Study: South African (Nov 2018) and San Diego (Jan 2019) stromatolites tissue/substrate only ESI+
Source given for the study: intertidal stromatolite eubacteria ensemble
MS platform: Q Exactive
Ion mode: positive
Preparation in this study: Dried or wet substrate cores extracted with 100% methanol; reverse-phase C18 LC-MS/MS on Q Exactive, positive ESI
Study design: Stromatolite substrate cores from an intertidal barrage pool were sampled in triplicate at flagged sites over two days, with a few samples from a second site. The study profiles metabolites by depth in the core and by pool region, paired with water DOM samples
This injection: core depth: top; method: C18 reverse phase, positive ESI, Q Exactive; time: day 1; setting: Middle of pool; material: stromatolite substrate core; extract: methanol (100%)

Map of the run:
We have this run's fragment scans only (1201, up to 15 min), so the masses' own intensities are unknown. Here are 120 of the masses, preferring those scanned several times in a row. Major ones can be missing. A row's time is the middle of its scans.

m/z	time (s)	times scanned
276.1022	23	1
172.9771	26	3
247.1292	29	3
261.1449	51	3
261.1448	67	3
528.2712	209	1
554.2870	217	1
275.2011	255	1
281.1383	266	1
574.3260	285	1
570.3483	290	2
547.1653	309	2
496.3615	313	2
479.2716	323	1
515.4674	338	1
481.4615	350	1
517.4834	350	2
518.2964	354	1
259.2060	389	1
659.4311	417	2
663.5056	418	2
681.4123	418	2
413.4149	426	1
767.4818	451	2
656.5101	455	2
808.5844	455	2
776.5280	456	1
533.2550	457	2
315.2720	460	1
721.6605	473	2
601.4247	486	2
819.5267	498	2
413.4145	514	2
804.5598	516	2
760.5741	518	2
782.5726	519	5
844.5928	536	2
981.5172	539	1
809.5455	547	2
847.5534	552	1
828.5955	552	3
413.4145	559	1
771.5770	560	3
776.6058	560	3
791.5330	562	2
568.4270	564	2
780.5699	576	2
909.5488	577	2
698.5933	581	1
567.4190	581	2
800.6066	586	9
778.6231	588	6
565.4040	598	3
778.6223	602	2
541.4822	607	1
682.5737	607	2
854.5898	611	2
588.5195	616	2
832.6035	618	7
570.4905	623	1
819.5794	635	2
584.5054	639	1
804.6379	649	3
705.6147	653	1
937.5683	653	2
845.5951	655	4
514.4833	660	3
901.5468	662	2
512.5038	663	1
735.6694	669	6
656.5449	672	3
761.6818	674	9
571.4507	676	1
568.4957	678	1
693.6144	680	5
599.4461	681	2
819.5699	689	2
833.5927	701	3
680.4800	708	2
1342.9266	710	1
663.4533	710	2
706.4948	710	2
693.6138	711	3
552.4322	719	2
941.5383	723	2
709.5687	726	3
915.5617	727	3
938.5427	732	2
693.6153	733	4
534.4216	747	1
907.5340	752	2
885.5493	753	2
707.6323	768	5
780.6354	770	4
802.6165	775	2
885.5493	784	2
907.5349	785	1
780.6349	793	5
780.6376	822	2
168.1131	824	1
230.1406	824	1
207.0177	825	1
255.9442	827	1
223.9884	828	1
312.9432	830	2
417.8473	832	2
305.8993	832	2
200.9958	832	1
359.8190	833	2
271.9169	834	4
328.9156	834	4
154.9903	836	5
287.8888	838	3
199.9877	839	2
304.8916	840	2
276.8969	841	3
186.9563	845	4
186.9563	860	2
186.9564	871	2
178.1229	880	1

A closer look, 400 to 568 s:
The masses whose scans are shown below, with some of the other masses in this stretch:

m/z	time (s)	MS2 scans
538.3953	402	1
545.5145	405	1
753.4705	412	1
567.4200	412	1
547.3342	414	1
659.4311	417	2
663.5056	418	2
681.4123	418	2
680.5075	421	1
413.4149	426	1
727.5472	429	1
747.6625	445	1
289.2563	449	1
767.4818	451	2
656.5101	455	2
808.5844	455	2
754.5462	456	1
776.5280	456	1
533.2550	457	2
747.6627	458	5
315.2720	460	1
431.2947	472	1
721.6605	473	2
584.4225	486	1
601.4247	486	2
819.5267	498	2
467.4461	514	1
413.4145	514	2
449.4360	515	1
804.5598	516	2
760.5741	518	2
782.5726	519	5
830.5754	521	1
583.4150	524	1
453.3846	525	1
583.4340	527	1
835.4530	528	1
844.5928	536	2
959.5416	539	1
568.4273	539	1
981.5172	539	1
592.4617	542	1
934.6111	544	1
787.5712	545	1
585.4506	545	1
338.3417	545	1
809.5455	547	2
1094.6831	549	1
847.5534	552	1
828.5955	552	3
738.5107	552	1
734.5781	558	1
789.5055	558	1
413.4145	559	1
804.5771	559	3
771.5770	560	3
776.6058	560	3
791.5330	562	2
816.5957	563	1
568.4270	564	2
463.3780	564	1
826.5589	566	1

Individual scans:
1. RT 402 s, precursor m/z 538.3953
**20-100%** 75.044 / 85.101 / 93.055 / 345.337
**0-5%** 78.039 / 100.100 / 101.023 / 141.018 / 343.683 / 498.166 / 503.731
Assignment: C27H56NO9+; most likely C27H52O9 as [M+NH4]+. No structure assigned. Estimated probability 0.99. Class: Organooxygen compounds.
Peak formulas, by exact mass: m/z 75.044 C3H7O2+; m/z 85.101 C6H13+; m/z 93.055 C3H9O3+; m/z 141.018 C6H5O4+; m/z 345.337 C21H45O3+ (C6H11NO6 lost)
Chance of each structure for C27H52O9 [M+NH4]+: CCCCCCCCCCCCCCCCCCOCC(O)COC1OC(C(=O)O)C(O)C(O)C1O (in silico), p=0.14; CCCCCCCCCCCCCCCCCCOCC(CO)OC1OC(C(=O)O)C(O)C(O)C1O (in silico), p=0.03; something else, p=0.83

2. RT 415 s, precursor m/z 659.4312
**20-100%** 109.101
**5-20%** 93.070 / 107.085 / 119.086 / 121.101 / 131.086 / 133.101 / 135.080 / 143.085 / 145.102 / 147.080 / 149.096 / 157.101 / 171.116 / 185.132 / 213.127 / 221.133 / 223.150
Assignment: Fucoxanthin, C42H58O6, [M+H]+, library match (level 2). SMILES CC(=O)OC1CC(C)(C)C(=C=CC(C)=CC=CC(C)=CC=CC=C(C)C=CC=C(C)C(=O)CC23OC2(C)CC(O)CC3(C)C)C(C)(O)C1. Belongs to Prenol lipids.
Peak formulas, by exact mass: m/z 93.070 C7H9+; m/z 107.085 C8H11+; m/z 109.101 C8H13+; m/z 119.086 C9H11+; m/z 121.101 C9H13+; m/z 131.086 C10H11+; m/z 133.101 C10H13+; m/z 135.080 C9H11O+; m/z 143.085 C11H11+; m/z 145.102 C11H13+; m/z 147.080 C10H11O+; m/z 149.096 C10H13O+; m/z 157.101 C12H13+; m/z 171.116 C13H15+; m/z 185.132 C14H17+; m/z 213.127 C15H17O+; m/z 221.133 C17H17+; m/z 223.150 C17H19+

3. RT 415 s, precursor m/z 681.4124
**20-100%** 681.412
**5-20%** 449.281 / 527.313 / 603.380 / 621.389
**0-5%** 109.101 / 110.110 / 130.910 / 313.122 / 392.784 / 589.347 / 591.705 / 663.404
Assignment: Comes out with scan 2, and together they fit one molecule, C42H58O6, as [M+H]+ there and [M+Na]+ here. [M+Na]+ of C42H58O6; best candidate, uncertain: Fucoxanthin, CC(=O)OC1CC(C)(C)C(=C=CC(C)=CC=CC(C)=CC=CC=C(C)C=CC=C(C)C(=O)CC23OC2(C)CC(O)CC3(C)C)C(C)(O)C1. Estimated probability 0.65. Class: Prenol lipids.
Peak formulas, by exact mass: m/z 109.101 C8H13+; m/z 449.281 C31H38NaO+; m/z 589.347 C35H50NaO6+ (C7H8 lost); m/z 621.389 C40H54NaO4+ (C2H4O2 lost); m/z 663.404 C42H56NaO5+ (H2O lost); m/z 681.412 precursor
Chance of each structure for C42H58O6 [M+Na]+: Fucoxanthin, CC(=O)OC1CC(C)(C)C(=C=CC(C)=CC=CC(C)=CC=CC=C(C)C=CC=C(C)C(=O)CC23OC2(C)CC(O)CC3(C)C)C(C)(O)C1, p=0.65; something else, p=0.35

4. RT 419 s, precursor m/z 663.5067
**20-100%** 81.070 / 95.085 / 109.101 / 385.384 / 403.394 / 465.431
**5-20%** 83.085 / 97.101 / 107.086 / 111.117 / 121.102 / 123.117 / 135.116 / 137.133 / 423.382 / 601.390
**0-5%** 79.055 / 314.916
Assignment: C36H71O10+; most likely C36H70O10 as [M+H]+. No structure assigned. Estimated probability 0.79.
Peak formulas, by exact mass: m/z 79.055 C6H7+; m/z 81.070 C6H9+; m/z 83.085 C6H11+; m/z 95.085 C7H11+; m/z 97.101 C7H13+; m/z 107.086 C8H11+; m/z 109.101 C8H13+; m/z 111.117 C8H15+; m/z 121.102 C9H13+; m/z 123.117 C9H15+; m/z 135.116 C10H15+; m/z 137.133 C10H17+; m/z 423.382 C27H51O3+; m/z 465.431 C30H57O3+ (C6H14O7 lost)

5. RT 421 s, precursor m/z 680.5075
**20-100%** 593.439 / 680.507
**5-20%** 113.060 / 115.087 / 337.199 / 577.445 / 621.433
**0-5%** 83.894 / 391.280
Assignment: Ion formula probably C37H71NNaO8+.
Peak formulas, by exact mass: m/z 113.060 C6H9O2+; m/z 337.199 C17H30NaO5+; m/z 391.280 C22H40NaO4+; m/z 621.433 C34H62NaO8+ (C3H9N lost); m/z 680.507 precursor

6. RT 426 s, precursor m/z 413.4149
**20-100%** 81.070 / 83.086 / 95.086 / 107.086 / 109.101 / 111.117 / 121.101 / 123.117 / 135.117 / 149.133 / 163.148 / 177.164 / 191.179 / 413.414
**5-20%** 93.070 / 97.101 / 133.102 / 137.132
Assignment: Composition C30H53+; not identified further. Estimated probability 0.94.
Peak formulas, by exact mass: m/z 81.070 C6H9+; m/z 83.086 C6H11+; m/z 93.070 C7H9+; m/z 95.086 C7H11+; m/z 97.101 C7H13+; m/z 107.086 C8H11+; m/z 109.101 C8H13+; m/z 111.117 C8H15+; m/z 121.101 C9H13+; m/z 123.117 C9H15+; m/z 133.102 C10H13+; m/z 135.117 C10H15+; m/z 137.132 C10H17+; m/z 149.133 C11H17+; m/z 163.148 C12H19+; m/z 177.164 C13H21+; m/z 191.179 C14H23+; m/z 413.414 precursor

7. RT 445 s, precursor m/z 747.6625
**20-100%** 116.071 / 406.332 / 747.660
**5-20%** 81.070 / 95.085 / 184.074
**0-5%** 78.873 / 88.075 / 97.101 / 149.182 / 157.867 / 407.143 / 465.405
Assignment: Low-mass fragments fit 116.071 C5H10NO2+, 97.101 C7H13+, 95.085 C7H11+, 88.075 C4H10NO+, 81.070 C6H9+. Ranked ion formulas (unconfirmed): C46H87N2O5+, score 0.12.

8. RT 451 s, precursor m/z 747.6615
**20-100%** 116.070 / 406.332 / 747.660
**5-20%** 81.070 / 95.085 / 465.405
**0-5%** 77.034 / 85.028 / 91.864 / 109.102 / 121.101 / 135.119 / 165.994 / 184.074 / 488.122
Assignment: Low-mass fragments fit 121.101 C9H13+, 116.070 C5H10NO2+, 109.102 C8H13+, 95.085 C7H11+, 85.028 C4H5O2+, 81.070 C6H9+.

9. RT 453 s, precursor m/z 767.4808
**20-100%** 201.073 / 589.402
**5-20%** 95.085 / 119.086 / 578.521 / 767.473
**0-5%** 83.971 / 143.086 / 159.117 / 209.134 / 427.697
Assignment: C47H68NaO7+; most likely C47H68O7 as [M+Na]+. No structure assigned. A better scan would help confirm this. Estimated probability 0.73.
Peak formulas, by exact mass: m/z 95.085 C7H11+; m/z 119.086 C9H11+; m/z 143.086 C11H11+; m/z 159.117 C12H15+; m/z 201.073 C7H14NaO5+; m/z 209.134 C16H17+; m/z 589.402 C40H54NaO2+ (C7H14O5 lost)

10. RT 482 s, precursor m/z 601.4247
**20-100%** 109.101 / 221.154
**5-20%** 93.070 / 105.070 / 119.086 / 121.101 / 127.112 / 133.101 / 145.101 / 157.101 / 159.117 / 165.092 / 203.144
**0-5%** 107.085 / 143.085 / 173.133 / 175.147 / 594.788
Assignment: Composition C40H57O4+; not identified further. Estimated probability 1.00. Class: Prenol lipids.
Peak formulas, by exact mass: m/z 93.070 C7H9+; m/z 105.070 C8H9+; m/z 107.085 C8H11+; m/z 109.101 C8H13+; m/z 119.086 C9H11+; m/z 121.101 C9H13+; m/z 127.112 C8H15O+; m/z 133.101 C10H13+; m/z 143.085 C11H11+; m/z 145.101 C11H13+; m/z 157.101 C12H13+; m/z 159.117 C12H15+; m/z 165.092 C10H13O2+; m/z 173.133 C13H17+; m/z 175.147 C13H19+; m/z 203.144 C14H19O+; m/z 221.154 C14H21O2+

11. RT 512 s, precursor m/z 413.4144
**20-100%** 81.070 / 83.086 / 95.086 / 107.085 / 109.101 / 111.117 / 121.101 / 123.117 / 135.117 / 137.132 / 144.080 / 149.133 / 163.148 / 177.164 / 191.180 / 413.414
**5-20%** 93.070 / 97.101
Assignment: Composition C30H53+; not identified further. Possibly formed in the source. Estimated probability 0.94.
Peak formulas, by exact mass: m/z 81.070 C6H9+; m/z 83.086 C6H11+; m/z 93.070 C7H9+; m/z 95.086 C7H11+; m/z 97.101 C7H13+; m/z 107.085 C8H11+; m/z 109.101 C8H13+; m/z 111.117 C8H15+; m/z 121.101 C9H13+; m/z 123.117 C9H15+; m/z 135.117 C10H15+; m/z 137.132 C10H17+; m/z 149.133 C11H17+; m/z 163.148 C12H19+; m/z 177.164 C13H21+; m/z 191.180 C14H23+; m/z 413.414 precursor

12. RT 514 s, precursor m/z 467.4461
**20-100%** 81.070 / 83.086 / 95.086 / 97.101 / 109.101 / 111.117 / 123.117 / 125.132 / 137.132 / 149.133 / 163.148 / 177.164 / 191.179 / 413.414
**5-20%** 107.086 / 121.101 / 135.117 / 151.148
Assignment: C30H59O3+; most likely C30H58O3 as [M+H]+. No structure assigned. Estimated probability 0.74. Class: Fatty Acyls.
Peak formulas, by exact mass: m/z 81.070 C6H9+; m/z 83.086 C6H11+; m/z 95.086 C7H11+; m/z 97.101 C7H13+; m/z 107.086 C8H11+; m/z 109.101 C8H13+; m/z 111.117 C8H15+; m/z 121.101 C9H13+; m/z 123.117 C9H15+; m/z 125.132 C9H17+; m/z 135.117 C10H15+; m/z 137.132 C10H17+; m/z 149.133 C11H17+; m/z 151.148 C11H19+; m/z 163.148 C12H19+; m/z 177.164 C13H21+; m/z 191.179 C14H23+; m/z 413.414 C30H53+ (3 H2O lost)

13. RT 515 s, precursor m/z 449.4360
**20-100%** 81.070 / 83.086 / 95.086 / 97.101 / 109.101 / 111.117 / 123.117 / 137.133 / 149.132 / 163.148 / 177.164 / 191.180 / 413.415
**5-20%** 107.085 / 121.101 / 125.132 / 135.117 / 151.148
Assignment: Elutes with scan 12, and together they fit one molecule, C30H58O3, as [M+H]+ there and [M+H-H2O]+ here. So this ion is probably C30H57O2+.
Peak formulas, by exact mass: m/z 81.070 C6H9+; m/z 83.086 C6H11+; m/z 95.086 C7H11+; m/z 97.101 C7H13+; m/z 107.085 C8H11+; m/z 109.101 C8H13+; m/z 111.117 C8H15+; m/z 121.101 C9H13+; m/z 123.117 C9H15+; m/z 125.132 C9H17+; m/z 135.117 C10H15+; m/z 137.133 C10H17+; m/z 149.132 C11H17+; m/z 151.148 C11H19+; m/z 163.148 C12H19+; m/z 177.164 C13H21+; m/z 191.180 C14H23+; m/z 413.415 C30H53+ (2 H2O lost)

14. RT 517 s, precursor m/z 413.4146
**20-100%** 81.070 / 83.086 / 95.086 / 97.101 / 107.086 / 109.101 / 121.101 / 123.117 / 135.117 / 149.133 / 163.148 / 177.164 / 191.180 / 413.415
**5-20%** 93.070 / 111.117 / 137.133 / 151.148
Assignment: Composition C30H53+; not identified further. Possibly formed in the source. Estimated probability 0.94.
Peak formulas, by exact mass: m/z 81.070 C6H9+; m/z 83.086 C6H11+; m/z 93.070 C7H9+; m/z 95.086 C7H11+; m/z 97.101 C7H13+; m/z 107.086 C8H11+; m/z 109.101 C8H13+; m/z 111.117 C8H15+; m/z 121.101 C9H13+; m/z 123.117 C9H15+; m/z 135.117 C10H15+; m/z 137.133 C10H17+; m/z 149.133 C11H17+; m/z 151.148 C11H19+; m/z 163.148 C12H19+; m/z 177.164 C13H21+; m/z 191.180 C14H23+; m/z 413.415 precursor

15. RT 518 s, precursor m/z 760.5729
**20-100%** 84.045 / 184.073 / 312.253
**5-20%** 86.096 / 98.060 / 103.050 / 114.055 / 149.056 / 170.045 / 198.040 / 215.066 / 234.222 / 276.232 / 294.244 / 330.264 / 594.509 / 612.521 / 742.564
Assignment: A weak lead: PC 34:2, C42H80NO8P, [M+H]+. What was isolated is the M+2 isotope of that ion. Estimated probability 0.54.

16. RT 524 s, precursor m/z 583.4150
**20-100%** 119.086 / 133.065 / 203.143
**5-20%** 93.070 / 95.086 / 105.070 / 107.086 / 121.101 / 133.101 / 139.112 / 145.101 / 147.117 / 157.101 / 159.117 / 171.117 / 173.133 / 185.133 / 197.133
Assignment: Composition C40H55O3+; not identified further. Estimated probability 1.00. Class: Prenol lipids.
Peak formulas, by exact mass: m/z 93.070 C7H9+; m/z 95.086 C7H11+; m/z 105.070 C8H9+; m/z 107.086 C8H11+; m/z 119.086 C9H11+; m/z 121.101 C9H13+; m/z 133.065 C9H9O+; m/z 133.101 C10H13+; m/z 139.112 C9H15O+; m/z 145.101 C11H13+; m/z 147.117 C11H15+; m/z 157.101 C12H13+; m/z 159.117 C12H15+; m/z 171.117 C13H15+; m/z 173.133 C13H17+; m/z 185.133 C14H17+; m/z 197.133 C15H17+; m/z 203.143 C14H19O+

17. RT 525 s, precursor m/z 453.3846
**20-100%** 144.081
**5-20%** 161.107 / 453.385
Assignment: [M+H]+ of FA 20:1 amide of tryptamine, C30H48N2O; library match, given at the level the spectrum supports. Double-bond position and branching are not determined. Compound class: N-acyl amide.
Peak formulas, by exact mass: m/z 144.081 C10H10N+; m/z 161.107 C10H13N2+; m/z 453.385 precursor

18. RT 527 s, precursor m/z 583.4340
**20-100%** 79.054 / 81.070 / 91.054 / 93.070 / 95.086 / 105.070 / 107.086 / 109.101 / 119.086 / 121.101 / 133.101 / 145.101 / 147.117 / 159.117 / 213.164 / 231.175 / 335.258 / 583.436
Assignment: Ranked ion formulas (unconfirmed): C37H59O5+, score 0.74; C32H59N2O7+, score 0.18. Assuming C37H59O5+: assigned ions: 335.258 C21H35O3+, 231.175 C16H23O+, 213.164 C16H21+, 159.117 C12H15+, 147.117 C11H15+, 145.101 C11H13+, 133.101 C10H13+, 121.101 C9H13+, 119.086 C9H11+, 109.101 C8H13+, 107.086 C8H11+, 105.070 C8H9+, 95.086 C7H11+, 93.070 C7H9+, 91.054 C7H7+, 81.070 C6H9+, 79.054 C6H7+.

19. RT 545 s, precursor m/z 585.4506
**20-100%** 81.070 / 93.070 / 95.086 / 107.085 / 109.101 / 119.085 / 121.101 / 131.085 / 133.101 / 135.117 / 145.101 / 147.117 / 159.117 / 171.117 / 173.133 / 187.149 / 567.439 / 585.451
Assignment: Composition C37H61O5+; not identified further. Estimated probability 0.96.
Peak formulas, by exact mass: m/z 81.070 C6H9+; m/z 93.070 C7H9+; m/z 95.086 C7H11+; m/z 107.085 C8H11+; m/z 109.101 C8H13+; m/z 119.085 C9H11+; m/z 121.101 C9H13+; m/z 131.085 C10H11+; m/z 133.101 C10H13+; m/z 135.117 C10H15+; m/z 145.101 C11H13+; m/z 147.117 C11H15+; m/z 159.117 C12H15+; m/z 171.117 C13H15+; m/z 173.133 C13H17+; m/z 187.149 C14H19+; m/z 567.439 C37H59O4+ (H2O lost); m/z 585.451 precursor

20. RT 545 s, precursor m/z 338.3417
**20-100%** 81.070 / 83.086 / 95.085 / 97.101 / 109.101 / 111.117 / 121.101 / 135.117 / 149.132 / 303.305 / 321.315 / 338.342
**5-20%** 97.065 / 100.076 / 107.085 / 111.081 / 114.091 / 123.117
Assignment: C22H44NO+; most likely C22H43NO as [M+H]+. No structure assigned. Estimated probability 0.96. Class: Fatty Acyls.
Peak formulas, by exact mass: m/z 81.070 C6H9+; m/z 83.086 C6H11+; m/z 95.085 C7H11+; m/z 97.065 C6H9O+; m/z 97.101 C7H13+; m/z 100.076 C5H10NO+; m/z 107.085 C8H11+; m/z 109.101 C8H13+; m/z 111.081 C7H11O+; m/z 111.117 C8H15+; m/z 114.091 C6H12NO+; m/z 121.101 C9H13+; m/z 123.117 C9H15+; m/z 135.117 C10H15+; m/z 149.132 C11H17+; m/z 303.305 C22H39+ (H2O + NH3 lost); m/z 321.315 C22H41O+ (NH3 lost); m/z 338.342 precursor

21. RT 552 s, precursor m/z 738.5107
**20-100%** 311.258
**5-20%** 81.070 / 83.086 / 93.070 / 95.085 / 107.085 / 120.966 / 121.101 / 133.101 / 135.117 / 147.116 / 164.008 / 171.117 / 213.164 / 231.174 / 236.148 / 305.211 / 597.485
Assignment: Low-mass fragments fit 171.117 C13H15+, 147.116 C11H15+, 135.117 C10H15+, 133.101 C10H13+, 121.101 C9H13+, 107.085 C8H11+, 95.085 C7H11+, 93.070 C7H9+, 83.086 C6H11+, 81.070 C6H9+. Ranked ion formulas (unconfirmed): C48H68NO5+, score 0.16; C41H72NO10+, score 0.09. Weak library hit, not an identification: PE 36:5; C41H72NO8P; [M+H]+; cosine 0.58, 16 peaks.

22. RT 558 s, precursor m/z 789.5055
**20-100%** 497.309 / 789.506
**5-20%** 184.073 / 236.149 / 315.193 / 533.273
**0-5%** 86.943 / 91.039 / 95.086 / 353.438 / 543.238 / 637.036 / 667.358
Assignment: Low-mass fragments fit 95.086 C7H11+, 91.039 C3H7O3+.

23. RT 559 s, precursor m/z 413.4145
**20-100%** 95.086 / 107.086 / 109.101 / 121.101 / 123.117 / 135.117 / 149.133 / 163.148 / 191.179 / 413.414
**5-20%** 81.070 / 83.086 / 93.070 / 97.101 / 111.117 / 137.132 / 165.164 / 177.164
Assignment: Composition C30H53+; not identified further. Estimated probability 0.94.
Peak formulas, by exact mass: m/z 81.070 C6H9+; m/z 83.086 C6H11+; m/z 93.070 C7H9+; m/z 95.086 C7H11+; m/z 97.101 C7H13+; m/z 107.086 C8H11+; m/z 109.101 C8H13+; m/z 111.117 C8H15+; m/z 121.101 C9H13+; m/z 123.117 C9H15+; m/z 135.117 C10H15+; m/z 137.132 C10H17+; m/z 149.133 C11H17+; m/z 163.148 C12H19+; m/z 165.164 C12H21+; m/z 177.164 C13H21+; m/z 191.179 C14H23+; m/z 413.414 precursor

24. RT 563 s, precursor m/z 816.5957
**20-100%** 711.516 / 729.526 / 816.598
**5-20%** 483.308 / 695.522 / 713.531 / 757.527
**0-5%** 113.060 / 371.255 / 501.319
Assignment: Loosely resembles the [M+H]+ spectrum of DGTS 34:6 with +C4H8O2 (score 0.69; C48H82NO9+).

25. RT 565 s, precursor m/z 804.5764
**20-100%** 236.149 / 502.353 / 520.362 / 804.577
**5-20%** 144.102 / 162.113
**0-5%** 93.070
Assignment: Fragments are those of a DGTS or DGTA betaine lipid. Mass fits DGTS 40:10, C50H77NO7, as [M+H]+. Sum composition; the individual chains are not resolved.
Peak formulas, by exact mass: m/z 144.102 C7H14NO2+; m/z 162.113 C7H16NO3+; m/z 236.149 C10H22NO5+; m/z 502.353 C30H48NO5+; m/z 520.362 C30H50NO6+; m/z 804.577 precursor

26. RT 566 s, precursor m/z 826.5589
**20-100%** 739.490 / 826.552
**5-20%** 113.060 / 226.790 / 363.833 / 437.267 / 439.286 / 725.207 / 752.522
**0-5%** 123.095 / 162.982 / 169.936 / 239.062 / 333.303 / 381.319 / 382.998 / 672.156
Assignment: Ion formula probably C50H77NNaO7+.
Peak formulas, by exact mass: m/z 113.060 C6H9O2+; m/z 439.286 C28H39O4+; m/z 826.552 precursor

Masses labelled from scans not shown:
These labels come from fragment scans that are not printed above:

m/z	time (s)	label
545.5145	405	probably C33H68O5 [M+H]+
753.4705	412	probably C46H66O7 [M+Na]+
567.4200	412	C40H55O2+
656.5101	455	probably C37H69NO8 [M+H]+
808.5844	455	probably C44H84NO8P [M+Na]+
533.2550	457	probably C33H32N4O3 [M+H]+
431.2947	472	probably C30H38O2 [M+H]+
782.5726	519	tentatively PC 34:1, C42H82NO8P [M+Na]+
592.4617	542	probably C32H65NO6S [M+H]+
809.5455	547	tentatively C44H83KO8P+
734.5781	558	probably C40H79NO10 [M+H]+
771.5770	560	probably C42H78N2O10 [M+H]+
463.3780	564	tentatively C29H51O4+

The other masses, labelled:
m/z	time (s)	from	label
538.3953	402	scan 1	probably C27H52O9 [M+NH4]+
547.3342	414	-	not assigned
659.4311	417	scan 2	putatively Fucoxanthin, C42H58O6 [M+H]+
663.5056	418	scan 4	probably C36H70O10 [M+H]+
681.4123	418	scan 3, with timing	probably [M+Na]+ of the molecule that gives 659.4311 (putatively Fucoxanthin)
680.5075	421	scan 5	tentatively C37H71NNaO8+
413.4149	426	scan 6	C30H53+
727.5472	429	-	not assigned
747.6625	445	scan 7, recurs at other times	not assigned (perhaps background, or a peak's tail)
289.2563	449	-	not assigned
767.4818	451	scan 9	probably C47H68O7 [M+Na]+
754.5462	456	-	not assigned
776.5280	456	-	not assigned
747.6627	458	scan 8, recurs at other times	not assigned (perhaps background, or a peak's tail)
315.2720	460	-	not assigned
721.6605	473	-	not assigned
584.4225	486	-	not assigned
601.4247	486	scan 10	C40H57O4+
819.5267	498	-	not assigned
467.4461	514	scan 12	probably C30H58O3 [M+H]+
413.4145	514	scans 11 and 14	C30H53+
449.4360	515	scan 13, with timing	probably [M+H-H2O]+ of the molecule that gives 467.4461 (C30H58O3)
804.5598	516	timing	probably [M+2Na-H]+ of the molecule that gives 782.5726 (tentatively PC 34:1)
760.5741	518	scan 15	perhaps an isotope peak of C42H81NO8P+
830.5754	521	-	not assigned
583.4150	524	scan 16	C40H55O3+
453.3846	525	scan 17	putatively FA 20:1 amide of tryptamine, C30H48N2O [M+H]+
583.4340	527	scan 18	not assigned
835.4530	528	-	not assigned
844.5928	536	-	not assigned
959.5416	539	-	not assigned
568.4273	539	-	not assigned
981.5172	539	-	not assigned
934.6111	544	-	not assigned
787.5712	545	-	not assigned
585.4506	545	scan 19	C37H61O5+
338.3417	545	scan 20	probably C22H43NO [M+H]+
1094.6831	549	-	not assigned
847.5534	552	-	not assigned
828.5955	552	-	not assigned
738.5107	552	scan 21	not assigned
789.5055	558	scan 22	not assigned
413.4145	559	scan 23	C30H53+
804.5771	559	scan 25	DGTS 40:10, C50H77NO7 [M+H]+
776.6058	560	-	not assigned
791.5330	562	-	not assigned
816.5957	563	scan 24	not assigned
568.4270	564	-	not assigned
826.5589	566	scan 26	tentatively C50H77NNaO7+

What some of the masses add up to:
- At 417 s, 2 masses probably come from one molecule, putatively Fucoxanthin (C42H58O6): 659.4311 [M+H]+ and 681.4123 [M+Na]+.
- At 514 s, 2 masses probably come from one molecule, C30H58O3: 467.4461 [M+H]+ and 449.4360 [M+H-H2O]+.
- At 519 s, 2 masses probably come from one molecule, tentatively PC 34:1 (C42H82NO8P): 782.5726 [M+Na]+ and 804.5598 [M+2Na-H]+.